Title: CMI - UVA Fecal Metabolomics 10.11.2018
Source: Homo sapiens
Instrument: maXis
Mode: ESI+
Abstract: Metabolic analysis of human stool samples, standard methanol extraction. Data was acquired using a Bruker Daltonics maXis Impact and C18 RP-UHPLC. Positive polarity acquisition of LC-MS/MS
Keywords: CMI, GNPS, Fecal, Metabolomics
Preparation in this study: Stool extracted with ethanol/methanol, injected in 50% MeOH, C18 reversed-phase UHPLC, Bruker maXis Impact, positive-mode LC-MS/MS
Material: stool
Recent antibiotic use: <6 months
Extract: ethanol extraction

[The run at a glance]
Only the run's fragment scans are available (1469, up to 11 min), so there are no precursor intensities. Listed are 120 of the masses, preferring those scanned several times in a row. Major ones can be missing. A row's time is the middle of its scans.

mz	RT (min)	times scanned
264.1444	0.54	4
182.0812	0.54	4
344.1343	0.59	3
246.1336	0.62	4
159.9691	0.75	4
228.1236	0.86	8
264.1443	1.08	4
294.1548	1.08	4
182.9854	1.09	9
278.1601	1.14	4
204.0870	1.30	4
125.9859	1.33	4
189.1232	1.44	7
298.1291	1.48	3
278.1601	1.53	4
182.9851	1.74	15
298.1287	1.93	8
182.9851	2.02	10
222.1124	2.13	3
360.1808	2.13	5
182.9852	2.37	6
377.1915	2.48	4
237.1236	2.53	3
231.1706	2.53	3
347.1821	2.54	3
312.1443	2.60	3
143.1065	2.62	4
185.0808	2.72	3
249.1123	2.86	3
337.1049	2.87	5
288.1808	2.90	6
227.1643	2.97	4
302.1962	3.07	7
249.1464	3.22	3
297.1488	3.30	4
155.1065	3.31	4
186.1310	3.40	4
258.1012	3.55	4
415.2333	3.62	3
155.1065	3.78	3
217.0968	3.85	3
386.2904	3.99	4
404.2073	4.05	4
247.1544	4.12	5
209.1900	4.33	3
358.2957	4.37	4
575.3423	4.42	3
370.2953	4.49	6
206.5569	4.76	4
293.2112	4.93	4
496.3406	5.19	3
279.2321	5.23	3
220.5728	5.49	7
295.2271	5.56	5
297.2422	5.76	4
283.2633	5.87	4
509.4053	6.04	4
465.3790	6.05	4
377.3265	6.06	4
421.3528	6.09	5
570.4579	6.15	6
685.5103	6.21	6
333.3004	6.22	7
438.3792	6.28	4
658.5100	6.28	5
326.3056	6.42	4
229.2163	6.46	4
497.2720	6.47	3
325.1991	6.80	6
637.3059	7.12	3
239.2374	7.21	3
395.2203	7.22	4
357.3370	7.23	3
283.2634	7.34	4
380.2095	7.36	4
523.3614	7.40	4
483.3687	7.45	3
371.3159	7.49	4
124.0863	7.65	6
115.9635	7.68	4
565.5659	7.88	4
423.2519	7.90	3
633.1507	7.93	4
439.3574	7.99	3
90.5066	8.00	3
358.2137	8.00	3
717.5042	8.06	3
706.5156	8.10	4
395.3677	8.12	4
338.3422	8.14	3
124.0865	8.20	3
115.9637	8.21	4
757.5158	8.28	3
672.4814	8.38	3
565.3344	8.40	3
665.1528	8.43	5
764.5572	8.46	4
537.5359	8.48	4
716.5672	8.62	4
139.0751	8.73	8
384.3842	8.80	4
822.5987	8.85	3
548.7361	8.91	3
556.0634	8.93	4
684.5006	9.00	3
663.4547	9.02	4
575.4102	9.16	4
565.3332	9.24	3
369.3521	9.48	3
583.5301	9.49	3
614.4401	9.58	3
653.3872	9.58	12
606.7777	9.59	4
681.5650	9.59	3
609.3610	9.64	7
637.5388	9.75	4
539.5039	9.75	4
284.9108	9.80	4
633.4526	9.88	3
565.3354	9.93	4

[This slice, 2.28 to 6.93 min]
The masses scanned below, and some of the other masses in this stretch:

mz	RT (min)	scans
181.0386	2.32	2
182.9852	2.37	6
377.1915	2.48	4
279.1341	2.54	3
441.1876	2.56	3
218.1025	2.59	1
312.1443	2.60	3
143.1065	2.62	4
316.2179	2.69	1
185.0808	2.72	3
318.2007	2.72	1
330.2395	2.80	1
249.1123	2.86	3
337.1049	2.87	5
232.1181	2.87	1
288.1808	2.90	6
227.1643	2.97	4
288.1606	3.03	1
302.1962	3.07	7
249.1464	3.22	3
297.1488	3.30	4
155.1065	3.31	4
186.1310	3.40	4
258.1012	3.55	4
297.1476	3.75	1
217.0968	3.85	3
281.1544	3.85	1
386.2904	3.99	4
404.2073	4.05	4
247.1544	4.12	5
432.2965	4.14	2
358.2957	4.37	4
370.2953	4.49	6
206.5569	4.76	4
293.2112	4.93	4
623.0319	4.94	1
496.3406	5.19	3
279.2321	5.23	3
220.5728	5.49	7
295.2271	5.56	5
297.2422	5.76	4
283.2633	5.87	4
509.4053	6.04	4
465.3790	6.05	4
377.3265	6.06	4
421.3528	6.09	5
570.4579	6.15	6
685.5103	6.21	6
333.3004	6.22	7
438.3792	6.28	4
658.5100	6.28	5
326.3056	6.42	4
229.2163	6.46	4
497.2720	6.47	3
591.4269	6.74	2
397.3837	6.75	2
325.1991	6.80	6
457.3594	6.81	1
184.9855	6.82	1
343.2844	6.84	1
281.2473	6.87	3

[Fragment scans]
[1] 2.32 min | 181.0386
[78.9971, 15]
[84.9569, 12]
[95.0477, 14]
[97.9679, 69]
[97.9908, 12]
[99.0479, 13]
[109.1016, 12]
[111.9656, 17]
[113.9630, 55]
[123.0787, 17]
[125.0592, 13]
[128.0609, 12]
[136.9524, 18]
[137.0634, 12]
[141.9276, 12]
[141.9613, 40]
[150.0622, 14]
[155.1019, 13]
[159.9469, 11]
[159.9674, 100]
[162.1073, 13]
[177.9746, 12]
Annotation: Likely inorganic or metal-containing ion. This scan alone may not settle the call. Estimated probability 0.78.

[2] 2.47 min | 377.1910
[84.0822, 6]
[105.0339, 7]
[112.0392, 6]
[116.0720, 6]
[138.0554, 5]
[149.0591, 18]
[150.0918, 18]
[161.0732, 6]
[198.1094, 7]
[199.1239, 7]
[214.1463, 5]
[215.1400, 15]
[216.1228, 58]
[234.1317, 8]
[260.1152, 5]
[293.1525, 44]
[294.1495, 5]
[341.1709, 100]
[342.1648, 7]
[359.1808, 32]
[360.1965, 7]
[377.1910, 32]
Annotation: C16H29N2O8+; most likely C16H28N2O8 as [M+H]+. No structure assigned. Estimated probability 0.94. Likely class: Carboxylic acids and derivatives.
Structure candidates for C16H28N2O8 [M+H]+, most likely first: CC(C)C(NCC(=O)C(O)C(O)C(O)CO)C(=O)N1CCCC1C(=O)O (in silico), p=11%; none of these, p=89%

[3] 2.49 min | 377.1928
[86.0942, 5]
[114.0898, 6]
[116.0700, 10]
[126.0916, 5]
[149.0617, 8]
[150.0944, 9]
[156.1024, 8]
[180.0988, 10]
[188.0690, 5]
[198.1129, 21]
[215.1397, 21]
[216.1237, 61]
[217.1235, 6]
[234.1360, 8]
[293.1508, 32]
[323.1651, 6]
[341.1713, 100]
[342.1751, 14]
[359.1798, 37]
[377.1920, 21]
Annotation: C16H29N2O8+; most likely C16H28N2O8 as [M+H]+. No structure assigned. Estimated probability 0.96. Likely class: Carboxylic acids and derivatives.
Structure candidates for C16H28N2O8 [M+H]+, most likely first: CC(C)C(NCC(=O)C(O)C(O)C(O)CO)C(=O)N1CCCC1C(=O)O (in silico), p=14%; none of these, p=86%

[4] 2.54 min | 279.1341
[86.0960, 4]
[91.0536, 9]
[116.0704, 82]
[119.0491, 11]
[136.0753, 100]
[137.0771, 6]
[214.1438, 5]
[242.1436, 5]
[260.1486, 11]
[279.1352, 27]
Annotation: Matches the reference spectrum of tyrosyl-proline. Formula C14H18N2O4, ion [M+H]+, structure NC(Cc1ccc(O)cc1)C(=O)N1CCCC1C(=O)O. Class: Organic acids and derivatives / Carboxylic acids and derivatives.

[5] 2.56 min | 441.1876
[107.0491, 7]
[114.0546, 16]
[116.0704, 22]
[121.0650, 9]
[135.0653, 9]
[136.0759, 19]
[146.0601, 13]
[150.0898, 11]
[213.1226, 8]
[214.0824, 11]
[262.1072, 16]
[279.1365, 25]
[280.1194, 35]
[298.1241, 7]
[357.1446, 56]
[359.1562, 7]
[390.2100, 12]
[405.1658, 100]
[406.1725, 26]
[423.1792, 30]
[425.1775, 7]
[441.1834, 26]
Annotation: C20H29N2O9+; most likely C20H28N2O9 as [M+H]+. No structure assigned. Estimated probability 0.91. Likely class: Carboxylic acids and derivatives.
Structure candidates for C20H28N2O9 [M+H]+, most likely first: O=C(CNC(Cc1ccc(O)cc1)C(=O)N1CCCC1C(=O)O)C(O)C(O)C(O)CO (in silico), p=7%; O=C(O)C1CCCN1C(=O)C(Cc1ccc(O)cc1)NCC1(O)OC(CO)C(O)C1O (in silico), p=6%; none of these, p=87%

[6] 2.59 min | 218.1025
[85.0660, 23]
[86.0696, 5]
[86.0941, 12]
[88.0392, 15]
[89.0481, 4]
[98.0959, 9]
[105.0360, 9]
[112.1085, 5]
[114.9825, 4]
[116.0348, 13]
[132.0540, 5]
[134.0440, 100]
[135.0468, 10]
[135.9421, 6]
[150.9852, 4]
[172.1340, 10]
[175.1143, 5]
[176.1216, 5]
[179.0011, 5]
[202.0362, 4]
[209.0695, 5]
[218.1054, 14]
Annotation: C9H16NO5+; most likely C9H15NO5 as [M+H]+. No structure assigned. Estimated probability 0.94. Likely class: Carboxylic acids and derivatives.
Structure candidates for C9H15NO5 [M+H]+, most likely first: 2-(pentanoylamino)butanedioic acid, CCCCC(=O)NC(CC(=O)O)C(=O)O (in silico), p=20%; 2-(3-methylbutanoylamino)butanedioic acid, CC(C)CC(=O)NC(CC(=O)O)C(=O)O, p=7%; none of these, p=73%

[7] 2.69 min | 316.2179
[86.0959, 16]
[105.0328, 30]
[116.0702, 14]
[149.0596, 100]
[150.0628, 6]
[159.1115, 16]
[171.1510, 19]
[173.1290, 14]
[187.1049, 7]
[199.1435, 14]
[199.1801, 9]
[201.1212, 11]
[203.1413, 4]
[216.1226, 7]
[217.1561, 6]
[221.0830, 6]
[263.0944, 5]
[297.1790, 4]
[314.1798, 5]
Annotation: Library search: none. No confident formula. By mass alone: 116.0702 C5H10NO2+, 86.0959 C5H12N+. Commonly read as 86.0959 (leucine or isoleucine immonium), though other structures fit.

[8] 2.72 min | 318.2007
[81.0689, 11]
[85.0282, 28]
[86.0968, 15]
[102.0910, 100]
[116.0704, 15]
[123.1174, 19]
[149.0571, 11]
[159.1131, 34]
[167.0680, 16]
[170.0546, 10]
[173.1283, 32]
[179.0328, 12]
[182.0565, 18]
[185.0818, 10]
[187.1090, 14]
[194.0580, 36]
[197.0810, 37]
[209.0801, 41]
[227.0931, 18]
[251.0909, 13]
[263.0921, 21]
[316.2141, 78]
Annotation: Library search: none. No confident formula. By mass alone: 173.1283 C8H17N2O2+, 116.0704 C5H10NO2+, 102.0910 C5H12NO+, 86.0968 C5H12N+, 85.0282 C4H5O2+. Commonly read as 86.0968 (leucine or isoleucine immonium), though other structures fit.

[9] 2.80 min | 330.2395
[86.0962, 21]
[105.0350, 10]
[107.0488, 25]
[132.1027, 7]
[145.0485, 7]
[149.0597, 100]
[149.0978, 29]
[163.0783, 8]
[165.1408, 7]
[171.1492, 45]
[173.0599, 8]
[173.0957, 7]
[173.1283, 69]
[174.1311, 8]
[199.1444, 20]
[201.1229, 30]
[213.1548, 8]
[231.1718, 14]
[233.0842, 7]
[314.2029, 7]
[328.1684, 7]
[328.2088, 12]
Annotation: C16H32N3O4+; most likely C16H31N3O4 as [M+H]+. No structure assigned. This scan alone may not settle the call. Estimated probability 0.84.

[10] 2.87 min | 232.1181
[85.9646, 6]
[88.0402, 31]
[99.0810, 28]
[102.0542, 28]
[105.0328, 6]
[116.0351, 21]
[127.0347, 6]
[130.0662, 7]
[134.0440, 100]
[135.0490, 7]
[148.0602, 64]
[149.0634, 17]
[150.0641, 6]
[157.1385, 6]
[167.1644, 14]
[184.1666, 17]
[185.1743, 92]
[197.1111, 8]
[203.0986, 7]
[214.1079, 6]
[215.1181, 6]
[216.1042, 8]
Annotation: C10H18NO5+; most likely C10H17NO5 as [M+H]+. No structure assigned. Estimated probability 0.85. Likely class: Carboxylic acids and derivatives.

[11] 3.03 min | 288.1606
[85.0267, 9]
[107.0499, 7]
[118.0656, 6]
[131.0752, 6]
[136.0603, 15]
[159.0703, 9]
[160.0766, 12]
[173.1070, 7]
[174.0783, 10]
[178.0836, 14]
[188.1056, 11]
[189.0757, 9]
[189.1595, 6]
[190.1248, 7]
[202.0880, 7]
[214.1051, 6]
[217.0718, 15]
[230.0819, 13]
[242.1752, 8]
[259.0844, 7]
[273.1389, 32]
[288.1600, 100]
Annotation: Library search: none. No confident formula.

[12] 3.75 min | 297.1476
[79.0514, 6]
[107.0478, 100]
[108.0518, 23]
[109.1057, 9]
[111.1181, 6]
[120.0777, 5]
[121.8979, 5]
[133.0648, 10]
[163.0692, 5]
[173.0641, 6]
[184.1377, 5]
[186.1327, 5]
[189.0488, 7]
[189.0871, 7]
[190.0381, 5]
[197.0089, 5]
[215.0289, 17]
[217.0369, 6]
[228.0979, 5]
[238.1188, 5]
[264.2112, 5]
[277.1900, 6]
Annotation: Ion formula probably C19H21O3+. This scan alone may not settle the call.

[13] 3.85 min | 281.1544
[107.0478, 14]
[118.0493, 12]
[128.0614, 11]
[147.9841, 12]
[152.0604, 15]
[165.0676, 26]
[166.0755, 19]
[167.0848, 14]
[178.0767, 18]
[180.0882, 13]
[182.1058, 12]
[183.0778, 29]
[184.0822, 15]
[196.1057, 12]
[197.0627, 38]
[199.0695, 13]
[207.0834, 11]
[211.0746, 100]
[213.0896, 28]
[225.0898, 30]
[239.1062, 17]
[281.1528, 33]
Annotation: Ion formula probably C19H21O2+. Some main peaks are unassigned, so the spectrum may be mixed.

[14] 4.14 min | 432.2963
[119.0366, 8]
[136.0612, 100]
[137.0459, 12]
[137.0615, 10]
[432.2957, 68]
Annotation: C23H38N5O3+; most likely C23H37N5O3 as [M+H]+. No structure assigned. This scan alone may not settle the call. Estimated probability 0.71.
Structure candidates for C23H37N5O3 [M+H]+, most likely first: O=C(O)CCCCCCCCCCCCCCCCC(=O)Nc1ncnc2nc[nH]c12 (in silico), p=8%; 9-(6-aminopurin-9-yl)-8-oxooctadecanoic acid, CCCCCCCCCC(C(=O)CCCCCCC(=O)O)n1cnc2c(N)ncnc21, p=4%; CCCCCCCCCCCCC(=O)Nc1ncnc2c1ncn2C1CCC(CO)O1, p=4%; 10-(6-aminopurin-9-yl)-8-oxooctadecanoic acid, CCCCCCCCC(CC(=O)CCCCCCC(=O)O)n1cnc2c(N)ncnc21, p=3%; none of these, p=81%

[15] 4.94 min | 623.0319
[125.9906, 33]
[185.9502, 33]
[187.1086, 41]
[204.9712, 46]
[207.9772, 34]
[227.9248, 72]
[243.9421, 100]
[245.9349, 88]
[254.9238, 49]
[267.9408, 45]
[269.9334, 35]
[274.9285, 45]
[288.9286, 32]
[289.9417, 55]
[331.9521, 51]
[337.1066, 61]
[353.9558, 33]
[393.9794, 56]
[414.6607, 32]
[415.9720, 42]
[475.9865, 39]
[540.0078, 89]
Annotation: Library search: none. No confident formula.

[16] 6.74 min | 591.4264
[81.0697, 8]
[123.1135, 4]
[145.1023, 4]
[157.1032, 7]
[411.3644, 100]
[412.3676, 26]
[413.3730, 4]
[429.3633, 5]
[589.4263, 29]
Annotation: Ion formula probably C35H59O7+. This scan alone may not settle the call.

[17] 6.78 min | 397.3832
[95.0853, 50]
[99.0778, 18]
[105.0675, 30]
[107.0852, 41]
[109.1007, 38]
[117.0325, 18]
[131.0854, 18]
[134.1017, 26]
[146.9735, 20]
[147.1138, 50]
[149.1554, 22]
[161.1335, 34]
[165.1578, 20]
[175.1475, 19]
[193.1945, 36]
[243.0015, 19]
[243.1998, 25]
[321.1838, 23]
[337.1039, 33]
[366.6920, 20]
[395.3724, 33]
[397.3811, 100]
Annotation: Ion formula probably C29H49+. Some main peaks are unassigned, so the spectrum may be mixed.

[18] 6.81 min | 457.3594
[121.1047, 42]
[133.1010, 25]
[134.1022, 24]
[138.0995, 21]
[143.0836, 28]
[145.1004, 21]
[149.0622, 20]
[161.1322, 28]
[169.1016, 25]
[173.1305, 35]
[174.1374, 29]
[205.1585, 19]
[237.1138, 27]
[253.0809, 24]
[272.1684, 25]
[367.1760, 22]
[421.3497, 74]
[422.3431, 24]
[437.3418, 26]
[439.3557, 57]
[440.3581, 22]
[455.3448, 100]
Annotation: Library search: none. No confident formula. By mass alone: 161.1322 C12H17+, 133.1010 C10H13+.

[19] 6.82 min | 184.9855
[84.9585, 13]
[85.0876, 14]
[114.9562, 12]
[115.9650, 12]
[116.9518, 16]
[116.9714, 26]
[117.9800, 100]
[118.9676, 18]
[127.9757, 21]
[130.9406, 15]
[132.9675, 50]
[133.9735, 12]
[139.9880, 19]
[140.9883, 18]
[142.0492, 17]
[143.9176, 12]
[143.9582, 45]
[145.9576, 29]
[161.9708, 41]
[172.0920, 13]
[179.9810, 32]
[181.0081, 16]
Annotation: Likely inorganic or metal-containing ion. Estimated probability 0.65.

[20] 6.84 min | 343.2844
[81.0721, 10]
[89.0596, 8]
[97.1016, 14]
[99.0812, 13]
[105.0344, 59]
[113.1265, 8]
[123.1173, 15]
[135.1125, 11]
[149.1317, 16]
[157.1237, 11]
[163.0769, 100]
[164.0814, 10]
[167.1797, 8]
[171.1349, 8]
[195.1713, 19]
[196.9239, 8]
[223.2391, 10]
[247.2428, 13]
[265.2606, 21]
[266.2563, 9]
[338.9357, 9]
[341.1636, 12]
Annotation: Ion formula probably C20H39O4+.

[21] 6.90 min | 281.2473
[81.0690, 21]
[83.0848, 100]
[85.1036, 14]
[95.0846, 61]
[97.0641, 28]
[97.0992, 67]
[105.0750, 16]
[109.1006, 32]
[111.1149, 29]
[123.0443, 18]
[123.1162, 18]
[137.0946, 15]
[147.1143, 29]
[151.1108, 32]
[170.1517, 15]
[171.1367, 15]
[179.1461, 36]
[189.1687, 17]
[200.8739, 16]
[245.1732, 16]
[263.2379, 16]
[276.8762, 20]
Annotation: Ion formula C18H33O2+; adduct and structure open. Some main peaks are unassigned, so the spectrum may be mixed.

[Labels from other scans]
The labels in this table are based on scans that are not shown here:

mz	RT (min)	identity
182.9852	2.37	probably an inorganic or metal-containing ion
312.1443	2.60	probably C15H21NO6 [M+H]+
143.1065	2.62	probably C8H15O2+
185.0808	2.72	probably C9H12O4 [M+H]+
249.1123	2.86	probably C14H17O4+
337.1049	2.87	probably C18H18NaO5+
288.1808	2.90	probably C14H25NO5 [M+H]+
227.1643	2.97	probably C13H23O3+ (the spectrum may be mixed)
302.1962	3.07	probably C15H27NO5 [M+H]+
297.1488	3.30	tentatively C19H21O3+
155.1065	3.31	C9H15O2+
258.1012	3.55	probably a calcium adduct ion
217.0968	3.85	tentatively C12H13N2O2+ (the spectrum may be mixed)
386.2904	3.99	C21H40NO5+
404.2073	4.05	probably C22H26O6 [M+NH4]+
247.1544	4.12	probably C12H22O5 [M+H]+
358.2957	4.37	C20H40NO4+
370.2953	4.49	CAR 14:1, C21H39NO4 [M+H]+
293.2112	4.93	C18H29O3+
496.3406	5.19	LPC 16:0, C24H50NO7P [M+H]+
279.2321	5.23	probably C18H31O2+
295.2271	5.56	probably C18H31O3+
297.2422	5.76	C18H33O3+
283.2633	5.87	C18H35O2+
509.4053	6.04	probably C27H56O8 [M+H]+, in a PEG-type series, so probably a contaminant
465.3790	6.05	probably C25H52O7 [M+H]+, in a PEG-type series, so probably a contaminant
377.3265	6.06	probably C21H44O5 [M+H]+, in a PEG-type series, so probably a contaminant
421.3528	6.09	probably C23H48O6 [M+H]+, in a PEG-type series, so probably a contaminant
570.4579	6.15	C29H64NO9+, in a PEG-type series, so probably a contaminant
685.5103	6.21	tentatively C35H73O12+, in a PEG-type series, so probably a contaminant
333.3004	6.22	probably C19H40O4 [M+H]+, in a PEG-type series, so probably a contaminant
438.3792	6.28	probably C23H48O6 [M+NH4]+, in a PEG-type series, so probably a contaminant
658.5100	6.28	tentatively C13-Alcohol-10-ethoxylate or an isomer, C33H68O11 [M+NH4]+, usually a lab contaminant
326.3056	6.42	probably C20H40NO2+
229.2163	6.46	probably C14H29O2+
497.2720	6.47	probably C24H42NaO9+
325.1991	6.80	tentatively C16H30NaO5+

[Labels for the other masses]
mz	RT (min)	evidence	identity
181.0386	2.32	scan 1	probably an inorganic or metal-containing ion
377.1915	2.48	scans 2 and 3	probably C16H28N2O8 [M+H]+
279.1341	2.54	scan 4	putatively tyrosyl-proline, C14H18N2O4 [M+H]+
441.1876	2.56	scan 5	probably C20H28N2O9 [M+H]+
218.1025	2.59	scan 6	probably C9H15NO5 [M+H]+
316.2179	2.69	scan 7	no label
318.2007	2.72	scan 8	no label
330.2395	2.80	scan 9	probably C16H31N3O4 [M+H]+
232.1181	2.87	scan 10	probably C10H17NO5 [M+H]+
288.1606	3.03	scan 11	no label
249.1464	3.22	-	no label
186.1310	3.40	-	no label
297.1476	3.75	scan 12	tentatively C19H21O3+
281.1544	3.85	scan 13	tentatively C19H21O2+ (the spectrum may be mixed)
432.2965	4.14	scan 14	probably C23H37N5O3 [M+H]+
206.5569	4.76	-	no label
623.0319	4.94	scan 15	no label
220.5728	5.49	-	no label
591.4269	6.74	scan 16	tentatively C35H59O7+
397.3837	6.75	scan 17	tentatively C29H49+ (the spectrum may be mixed)
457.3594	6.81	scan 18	no label
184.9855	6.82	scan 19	probably an inorganic or metal-containing ion
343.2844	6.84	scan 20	tentatively C20H39O4+
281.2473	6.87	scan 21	probably C18H33O2+ (the spectrum may be mixed)